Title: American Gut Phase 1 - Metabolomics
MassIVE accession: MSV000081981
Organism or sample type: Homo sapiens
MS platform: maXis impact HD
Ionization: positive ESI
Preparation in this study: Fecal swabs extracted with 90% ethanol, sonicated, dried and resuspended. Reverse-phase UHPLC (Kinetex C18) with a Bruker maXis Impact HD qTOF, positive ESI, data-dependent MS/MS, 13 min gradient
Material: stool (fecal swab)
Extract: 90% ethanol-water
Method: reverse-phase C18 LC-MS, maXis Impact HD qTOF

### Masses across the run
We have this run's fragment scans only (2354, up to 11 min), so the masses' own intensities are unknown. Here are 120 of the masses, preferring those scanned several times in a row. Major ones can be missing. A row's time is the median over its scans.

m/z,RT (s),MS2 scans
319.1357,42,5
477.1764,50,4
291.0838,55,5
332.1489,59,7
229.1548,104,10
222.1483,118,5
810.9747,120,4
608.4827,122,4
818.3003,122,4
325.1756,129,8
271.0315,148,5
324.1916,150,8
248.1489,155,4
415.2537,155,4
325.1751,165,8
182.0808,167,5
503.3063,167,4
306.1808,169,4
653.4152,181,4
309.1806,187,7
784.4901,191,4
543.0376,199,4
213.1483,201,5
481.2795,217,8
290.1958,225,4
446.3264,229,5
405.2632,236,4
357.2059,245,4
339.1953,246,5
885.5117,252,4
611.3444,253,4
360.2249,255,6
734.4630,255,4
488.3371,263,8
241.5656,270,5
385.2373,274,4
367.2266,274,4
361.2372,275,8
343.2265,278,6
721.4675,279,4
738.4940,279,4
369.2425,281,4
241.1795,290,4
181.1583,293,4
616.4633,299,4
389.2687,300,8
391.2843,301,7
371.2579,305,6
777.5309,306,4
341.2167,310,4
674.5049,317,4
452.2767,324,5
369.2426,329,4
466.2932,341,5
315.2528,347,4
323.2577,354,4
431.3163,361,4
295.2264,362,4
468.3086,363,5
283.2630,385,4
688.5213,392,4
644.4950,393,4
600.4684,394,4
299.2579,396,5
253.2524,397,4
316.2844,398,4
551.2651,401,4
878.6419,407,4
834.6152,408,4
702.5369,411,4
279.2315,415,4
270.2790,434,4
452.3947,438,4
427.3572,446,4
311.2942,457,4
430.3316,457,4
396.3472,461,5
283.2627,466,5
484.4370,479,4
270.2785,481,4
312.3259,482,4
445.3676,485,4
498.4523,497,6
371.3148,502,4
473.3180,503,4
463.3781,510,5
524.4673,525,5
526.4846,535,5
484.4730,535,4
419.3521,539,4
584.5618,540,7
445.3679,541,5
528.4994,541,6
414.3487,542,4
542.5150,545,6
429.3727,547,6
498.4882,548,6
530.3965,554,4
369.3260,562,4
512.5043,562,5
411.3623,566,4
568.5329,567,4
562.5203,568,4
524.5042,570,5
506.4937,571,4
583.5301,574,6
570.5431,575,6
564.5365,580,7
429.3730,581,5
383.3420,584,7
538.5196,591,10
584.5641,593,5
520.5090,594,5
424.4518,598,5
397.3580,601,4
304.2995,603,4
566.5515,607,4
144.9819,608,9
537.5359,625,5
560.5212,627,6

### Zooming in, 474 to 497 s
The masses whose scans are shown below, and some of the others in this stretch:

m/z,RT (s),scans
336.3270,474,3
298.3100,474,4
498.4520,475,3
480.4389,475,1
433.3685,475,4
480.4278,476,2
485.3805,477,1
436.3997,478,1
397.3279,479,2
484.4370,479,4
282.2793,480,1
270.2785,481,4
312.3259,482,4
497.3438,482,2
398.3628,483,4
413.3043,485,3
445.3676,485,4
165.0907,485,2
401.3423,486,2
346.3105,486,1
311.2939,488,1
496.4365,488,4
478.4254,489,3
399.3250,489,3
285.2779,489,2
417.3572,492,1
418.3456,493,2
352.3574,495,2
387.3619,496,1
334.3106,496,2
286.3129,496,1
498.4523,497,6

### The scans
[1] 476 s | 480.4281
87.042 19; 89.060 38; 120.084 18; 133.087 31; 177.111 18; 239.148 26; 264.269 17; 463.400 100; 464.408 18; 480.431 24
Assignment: Neutral losses: NH3 to 463.400.

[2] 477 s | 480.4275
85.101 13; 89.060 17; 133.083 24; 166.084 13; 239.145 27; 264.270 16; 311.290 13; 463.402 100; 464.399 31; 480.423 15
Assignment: Neutral losses: NH3 to 463.402. By mass alone: 89.060 C4H9O2+, 85.101 C6H13+.

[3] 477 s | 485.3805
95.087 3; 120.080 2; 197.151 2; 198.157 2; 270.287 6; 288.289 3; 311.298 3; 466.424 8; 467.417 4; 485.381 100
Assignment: By mass alone: 120.080 C8H10N+.

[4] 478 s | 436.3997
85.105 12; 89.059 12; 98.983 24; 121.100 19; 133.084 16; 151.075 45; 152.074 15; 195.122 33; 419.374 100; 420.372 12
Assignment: Likely formula C24H50O5 ([M+NH4]+, ion C24H54NO5+). Confidence 0.75.
Ranked candidates for C24H50O5 [M+NH4]+:
- 2-[2-[2-(2-hexadecoxyethoxy)ethoxy]ethoxy]ethanol, CCCCCCCCCCCCCCCCOCCOCCOCCOCCO, p=0.43
- 1-[2-[2-[2-(2-octoxyethoxy)ethoxy]ethoxy]ethoxy]octane, CCCCCCCCOCCOCCOCCOCCOCCCCCCCC, p=0.08
- none of these, p=0.49
Peak assignments:
- 419.374 C24H51O5+ (NH3 lost)
- 195.122 C8H19O5+
- 121.100 C9H13+

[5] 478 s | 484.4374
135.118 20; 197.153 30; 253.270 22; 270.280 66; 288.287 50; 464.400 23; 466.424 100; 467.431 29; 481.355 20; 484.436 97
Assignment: Ion formula probably C29H58NO4+. This scan alone may not settle the call.

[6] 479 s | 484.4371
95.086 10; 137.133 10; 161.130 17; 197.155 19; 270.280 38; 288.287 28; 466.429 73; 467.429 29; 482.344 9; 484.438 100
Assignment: Ion formula C29H58NO4+; adduct and structure open. This scan alone may not settle the call.

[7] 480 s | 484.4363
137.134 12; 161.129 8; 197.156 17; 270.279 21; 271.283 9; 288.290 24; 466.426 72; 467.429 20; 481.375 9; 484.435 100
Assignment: Ion formula C29H58NO4+; adduct and structure open. Confidence 0.94. Class: Sphingolipids.
Peak assignments:
- 484.435 C29H58NO4+ (precursor)
- 466.426 C29H56NO3+ (H2O lost)
- 288.290 C17H38NO2+ (C12H20O2 lost)
- 270.279 C17H36NO+

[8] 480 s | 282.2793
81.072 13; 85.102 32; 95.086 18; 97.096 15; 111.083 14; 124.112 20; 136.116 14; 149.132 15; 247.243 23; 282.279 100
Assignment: Ion formula probably C18H36NO+.

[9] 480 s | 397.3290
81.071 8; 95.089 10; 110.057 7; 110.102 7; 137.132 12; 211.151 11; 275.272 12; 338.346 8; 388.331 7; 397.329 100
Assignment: Ion formula C22H46NaO4+; adduct and structure open. This ion alone may not settle the call.

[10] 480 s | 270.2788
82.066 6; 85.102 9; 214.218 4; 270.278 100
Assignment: Likely formula C17H35NO ([M+H]+, ion C17H36NO+). Confidence 0.70.
Ranked candidates for C17H35NO [M+H]+:
- Capsi-amide, CC(=O)NCCCCCCCCCCCCC(C)C, p=0.26
- CC(C)(C)CCN1CCC(CCOC(C)(C)C)CC1, p=0.04
- none of these, p=0.70
Peak assignments:
- 270.278 C17H36NO+ (precursor)
- 85.102 C6H13+ (C11H23NO lost)
- 82.066 C5H8N+

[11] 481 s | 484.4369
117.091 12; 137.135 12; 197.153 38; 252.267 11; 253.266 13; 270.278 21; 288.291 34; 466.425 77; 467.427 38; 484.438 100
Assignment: Ion formula C29H58NO4+; adduct and structure open. This scan alone may not settle the call.

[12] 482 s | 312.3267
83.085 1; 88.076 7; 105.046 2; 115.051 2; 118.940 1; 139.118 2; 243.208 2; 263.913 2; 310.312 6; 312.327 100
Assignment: Ion formula C20H42NO+; adduct and structure open. This scan alone may not settle the call.

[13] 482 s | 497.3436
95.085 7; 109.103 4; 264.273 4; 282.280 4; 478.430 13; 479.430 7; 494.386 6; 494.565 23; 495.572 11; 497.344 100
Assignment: Ion formula probably C26H50NaO7+. This ion alone may not settle the call.

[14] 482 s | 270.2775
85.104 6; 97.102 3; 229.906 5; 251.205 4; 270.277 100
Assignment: Ion formula probably C17H36NO+. This scan alone may not settle the call.

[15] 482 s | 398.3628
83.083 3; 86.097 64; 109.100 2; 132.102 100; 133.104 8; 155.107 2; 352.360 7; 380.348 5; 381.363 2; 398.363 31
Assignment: Likely formula C24H47NO3 ([M+H]+, ion C24H48NO3+). This scan alone may not settle the call. Confidence 0.92.
Ranked candidates for C24H47NO3 [M+H]+:
- 4-methyl-2-(octadecanoylamino)pentanoic acid, CCCCCCCCCCCCCCCCCC(=O)NC(CC(C)C)C(=O)O, p=0.28
- 2-(octadecanoylamino)hexanoic acid, CCCCCCCCCCCCCCCCCC(=O)NC(CCCC)C(=O)O, p=0.16
- none of these, p=0.56
Peak assignments:
- 398.363 C24H48NO3+ (precursor)
- 132.102 C6H14NO2+
- 86.097 C5H12N+

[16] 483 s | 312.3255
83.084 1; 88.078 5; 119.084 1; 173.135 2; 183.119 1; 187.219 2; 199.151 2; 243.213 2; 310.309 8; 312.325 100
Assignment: Ion formula probably C20H42NO+.

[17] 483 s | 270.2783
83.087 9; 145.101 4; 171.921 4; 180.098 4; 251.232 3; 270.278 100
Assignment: Ion formula C17H36NO+; adduct and structure open. This scan alone may not settle the call.

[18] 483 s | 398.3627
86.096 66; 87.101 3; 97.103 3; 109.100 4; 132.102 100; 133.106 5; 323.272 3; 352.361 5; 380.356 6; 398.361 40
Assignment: Likely formula C24H47NO3 ([M+H]+, ion C24H48NO3+). This scan alone may not settle the call. Confidence 0.92.
Ranked candidates for C24H47NO3 [M+H]+:
- 4-methyl-2-(octadecanoylamino)pentanoic acid, CCCCCCCCCCCCCCCCCC(=O)NC(CC(C)C)C(=O)O, p=0.28
- 2-(octadecanoylamino)hexanoic acid, CCCCCCCCCCCCCCCCCC(=O)NC(CCCC)C(=O)O, p=0.16
- none of these, p=0.56
Peak assignments:
- 398.361 C24H48NO3+ (precursor)
- 132.102 C6H14NO2+
- 86.096 C5H12N+

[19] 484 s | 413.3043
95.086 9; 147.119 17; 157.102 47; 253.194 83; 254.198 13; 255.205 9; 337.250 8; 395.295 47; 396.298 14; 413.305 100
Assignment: Likely formula C27H40O3 ([M+H]+, ion C27H41O3+). Confidence 0.80. Class: Steroids and steroid derivatives.
Ranked candidates:
- C=C1CCC2(OC1)OC1CC3C4CC=C5CCCC(O)C5(C)C4CCC3(C)C1C2C as [M+H]+, p=0.14
- Nuatigenin, CC1C2C(CC3C4CC=C5CC(O)CCC5(C)C4CCC32C)OC12CCC(C)(CO)O2 as [M+H-H2O]+, p=0.14
- CC(C)=CC1C2OCC34CCC5C(CC=C6CC(O)CCC65C)C3CC(O2)C4C1C as [M+H]+, p=0.09
- CC1C2C(CC3C4CC=C5CC(O)CCC5(C)C4CCC32C)OC12CC(C)(CO)CO2 as [M+H-H2O]+, p=0.08
- none of these, p=0.55
Peak assignments:
- 413.305 C27H41O3+ (precursor)
- 395.295 C27H39O2+ (H2O lost)
- 253.194 C19H25+ (C8H16O3 lost)
- 157.102 C12H13+
- 95.086 C7H11+

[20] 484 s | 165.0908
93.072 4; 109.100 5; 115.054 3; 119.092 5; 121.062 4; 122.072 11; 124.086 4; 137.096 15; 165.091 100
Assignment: Likely formula C10H12O2 ([M+H]+, ion C10H13O2+). This scan alone may not settle the call. Confidence 0.79.
Peak assignments:
- 165.091 C10H13O2+ (precursor)
- 137.096 C9H13O+ (CO lost)
- 122.072 C8H10O+•
- 115.054 C9H7+
- 109.100 C8H13+ (C2O2 lost)

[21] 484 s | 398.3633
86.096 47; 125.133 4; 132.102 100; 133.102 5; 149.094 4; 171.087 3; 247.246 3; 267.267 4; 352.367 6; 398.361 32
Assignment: Likely formula C24H47NO3 ([M+H]+, ion C24H48NO3+). This scan alone may not settle the call. Confidence 0.92.
Ranked candidates for C24H47NO3 [M+H]+:
- 4-methyl-2-(octadecanoylamino)pentanoic acid, CCCCCCCCCCCCCCCCCC(=O)NC(CC(C)C)C(=O)O, p=0.28
- 2-(octadecanoylamino)hexanoic acid, CCCCCCCCCCCCCCCCCC(=O)NC(CCCC)C(=O)O, p=0.16
- none of these, p=0.56
Peak assignments:
- 398.361 C24H48NO3+ (precursor)
- 132.102 C6H14NO2+
- 125.133 C9H17+
- 86.096 C5H12N+

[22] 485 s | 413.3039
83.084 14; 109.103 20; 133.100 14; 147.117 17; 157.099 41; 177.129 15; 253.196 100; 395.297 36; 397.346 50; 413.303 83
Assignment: Ion formula C27H41O3+; adduct and structure open.

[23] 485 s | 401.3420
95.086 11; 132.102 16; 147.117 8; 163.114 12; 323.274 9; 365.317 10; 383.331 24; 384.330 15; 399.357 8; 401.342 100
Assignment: Neutral losses: H2O to 383.331. By mass alone: 147.117 C11H15+, 132.102 C6H14NO2+, 95.086 C7H11+.

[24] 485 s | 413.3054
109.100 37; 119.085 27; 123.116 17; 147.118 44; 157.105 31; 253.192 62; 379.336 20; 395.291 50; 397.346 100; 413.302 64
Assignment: Ion formula C27H41O3+; adduct and structure open. This scan alone may not settle the call. Some main peaks are unassigned, so the spectrum may be mixed.

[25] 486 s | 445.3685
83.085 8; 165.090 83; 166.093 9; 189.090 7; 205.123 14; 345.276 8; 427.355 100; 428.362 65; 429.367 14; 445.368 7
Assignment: Likely formula C29H48O3 ([M+H]+, ion C29H49O3+). Confidence 0.85. Class: Prenol lipids.
Ranked candidates for C29H48O3 [M+H]+:
- Cc1c(C)c2c(c(C)c1O)CC(=O)C(C)(CCCC(C)CCCC(C)CCCC(C)C)O2, p=0.04
- Cc1c(C)c2c(c(C)c1O)CCC(C)(CCCC(C)CCCC(C)CCCC(C)C=O)O2 (in silico), p=0.03
- Cc1c(C)c2c(c(C)c1O)CCC(C)(CCCC(C)CCCC(C)CCCC1(C)CO1)O2 (in silico), p=0.03
- none of these, p=0.90
Peak assignments:
- 445.368 C29H49O3+ (precursor)
- 427.355 C29H47O2+ (H2O lost)
- 205.123 C13H17O2+
- 189.090 C12H13O2+
- 165.090 C10H13O2+
- 83.085 C6H11+

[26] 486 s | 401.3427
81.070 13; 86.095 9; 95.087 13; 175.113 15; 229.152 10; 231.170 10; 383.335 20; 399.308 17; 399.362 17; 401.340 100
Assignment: By mass alone: 81.070 C6H9+.

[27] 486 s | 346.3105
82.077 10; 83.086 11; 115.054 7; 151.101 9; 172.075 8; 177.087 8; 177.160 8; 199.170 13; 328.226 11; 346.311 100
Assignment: Ion formula probably C23H40NO+. This scan alone may not settle the call.

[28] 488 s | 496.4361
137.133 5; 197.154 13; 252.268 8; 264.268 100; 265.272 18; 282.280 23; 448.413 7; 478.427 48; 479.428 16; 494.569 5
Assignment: Likely formula C30H57NO4 ([M+H]+, ion C30H58NO4+). Confidence 0.99. Class: Sphingolipids.
Peak assignments:
- 478.427 C30H56NO3+ (H2O lost)
- 448.413 C29H54NO2+ (CH4O2 lost)
- 282.280 C18H36NO+
- 264.268 C18H34N+
- 252.268 C17H34N+
- 197.154 C12H21O2+
- 137.133 C10H17+

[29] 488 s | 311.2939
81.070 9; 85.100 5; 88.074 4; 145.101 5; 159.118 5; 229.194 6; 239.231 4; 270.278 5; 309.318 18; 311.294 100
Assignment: Ion formula probably C20H39O2+.

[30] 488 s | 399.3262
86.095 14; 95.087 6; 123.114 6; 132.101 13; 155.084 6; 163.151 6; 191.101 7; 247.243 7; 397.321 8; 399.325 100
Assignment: No confident match or formula.

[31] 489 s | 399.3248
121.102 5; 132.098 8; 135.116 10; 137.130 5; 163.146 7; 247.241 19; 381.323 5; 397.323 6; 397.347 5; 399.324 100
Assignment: Ion formula C27H43O2+; adduct and structure open.

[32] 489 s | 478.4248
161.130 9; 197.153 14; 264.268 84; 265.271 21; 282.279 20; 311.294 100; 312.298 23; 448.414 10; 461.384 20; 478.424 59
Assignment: Elutes with scan 28, and together they fit one molecule, C30H57NO4, as [M+H]+ there and [M+H-H2O]+ here. Going by this scan only: Level 3: Cer 18:1;O2/12:2 | C30H55NO3 | [M+H]+.
Peak assignments:
- 478.424 C30H56NO3+ (precursor)
- 448.414 C29H54NO2+ (CH2O lost)
- 311.294 C20H39O2+ (C10H17NO lost)
- 282.279 C18H36NO+ (C12H20O2 lost)
- 264.268 C18H34N+
- 197.153 C12H21O2+

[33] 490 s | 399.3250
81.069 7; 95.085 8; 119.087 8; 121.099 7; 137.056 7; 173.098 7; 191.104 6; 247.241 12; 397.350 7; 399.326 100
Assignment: Ion formula C27H43O2+; adduct and structure open.

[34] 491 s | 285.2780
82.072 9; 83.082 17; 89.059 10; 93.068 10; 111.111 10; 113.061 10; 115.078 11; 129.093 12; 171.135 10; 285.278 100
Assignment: Ion formula C18H37O2+; adduct and structure open.

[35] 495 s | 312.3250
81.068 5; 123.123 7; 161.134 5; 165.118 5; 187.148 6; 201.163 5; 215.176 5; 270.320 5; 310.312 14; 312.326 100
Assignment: Ion formula C20H42NO+; adduct and structure open. This scan alone may not settle the call.

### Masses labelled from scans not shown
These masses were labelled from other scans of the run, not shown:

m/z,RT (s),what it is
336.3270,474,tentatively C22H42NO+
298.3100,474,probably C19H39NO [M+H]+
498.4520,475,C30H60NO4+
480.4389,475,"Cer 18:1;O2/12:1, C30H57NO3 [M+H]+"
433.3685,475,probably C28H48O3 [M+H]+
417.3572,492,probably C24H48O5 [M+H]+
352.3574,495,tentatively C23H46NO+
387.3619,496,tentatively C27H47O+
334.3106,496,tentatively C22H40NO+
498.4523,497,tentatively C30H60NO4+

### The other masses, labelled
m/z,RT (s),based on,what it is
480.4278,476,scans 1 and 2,no label
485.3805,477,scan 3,no label
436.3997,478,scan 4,probably C24H50O5 [M+NH4]+
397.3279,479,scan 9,probably C22H46NaO4+
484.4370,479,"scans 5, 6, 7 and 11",tentatively C29H58NO4+
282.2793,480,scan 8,tentatively C18H36NO+
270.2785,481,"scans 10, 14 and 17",probably C17H35NO [M+H]+
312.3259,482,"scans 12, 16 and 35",probably C20H42NO+
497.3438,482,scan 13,tentatively C26H50NaO7+
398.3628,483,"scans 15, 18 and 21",probably C24H47NO3 [M+H]+
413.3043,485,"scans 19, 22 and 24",probably C27H40O3 [M+H]+
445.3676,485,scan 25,probably C29H48O3 [M+H]+
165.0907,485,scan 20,probably C10H12O2 [M+H]+
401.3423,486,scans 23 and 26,no label
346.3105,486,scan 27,tentatively C23H40NO+
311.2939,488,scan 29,tentatively C20H39O2+
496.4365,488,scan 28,probably C30H57NO4 [M+H]+
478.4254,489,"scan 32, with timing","Cer 18:1;O2/12:2, C30H55NO3 [M+H]+, though it may just be [M+H-H2O]+ of the molecule that gives 496.4365 (C30H57NO4)"
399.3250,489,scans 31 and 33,probably C27H43O2+
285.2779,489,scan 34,probably C18H37O2+
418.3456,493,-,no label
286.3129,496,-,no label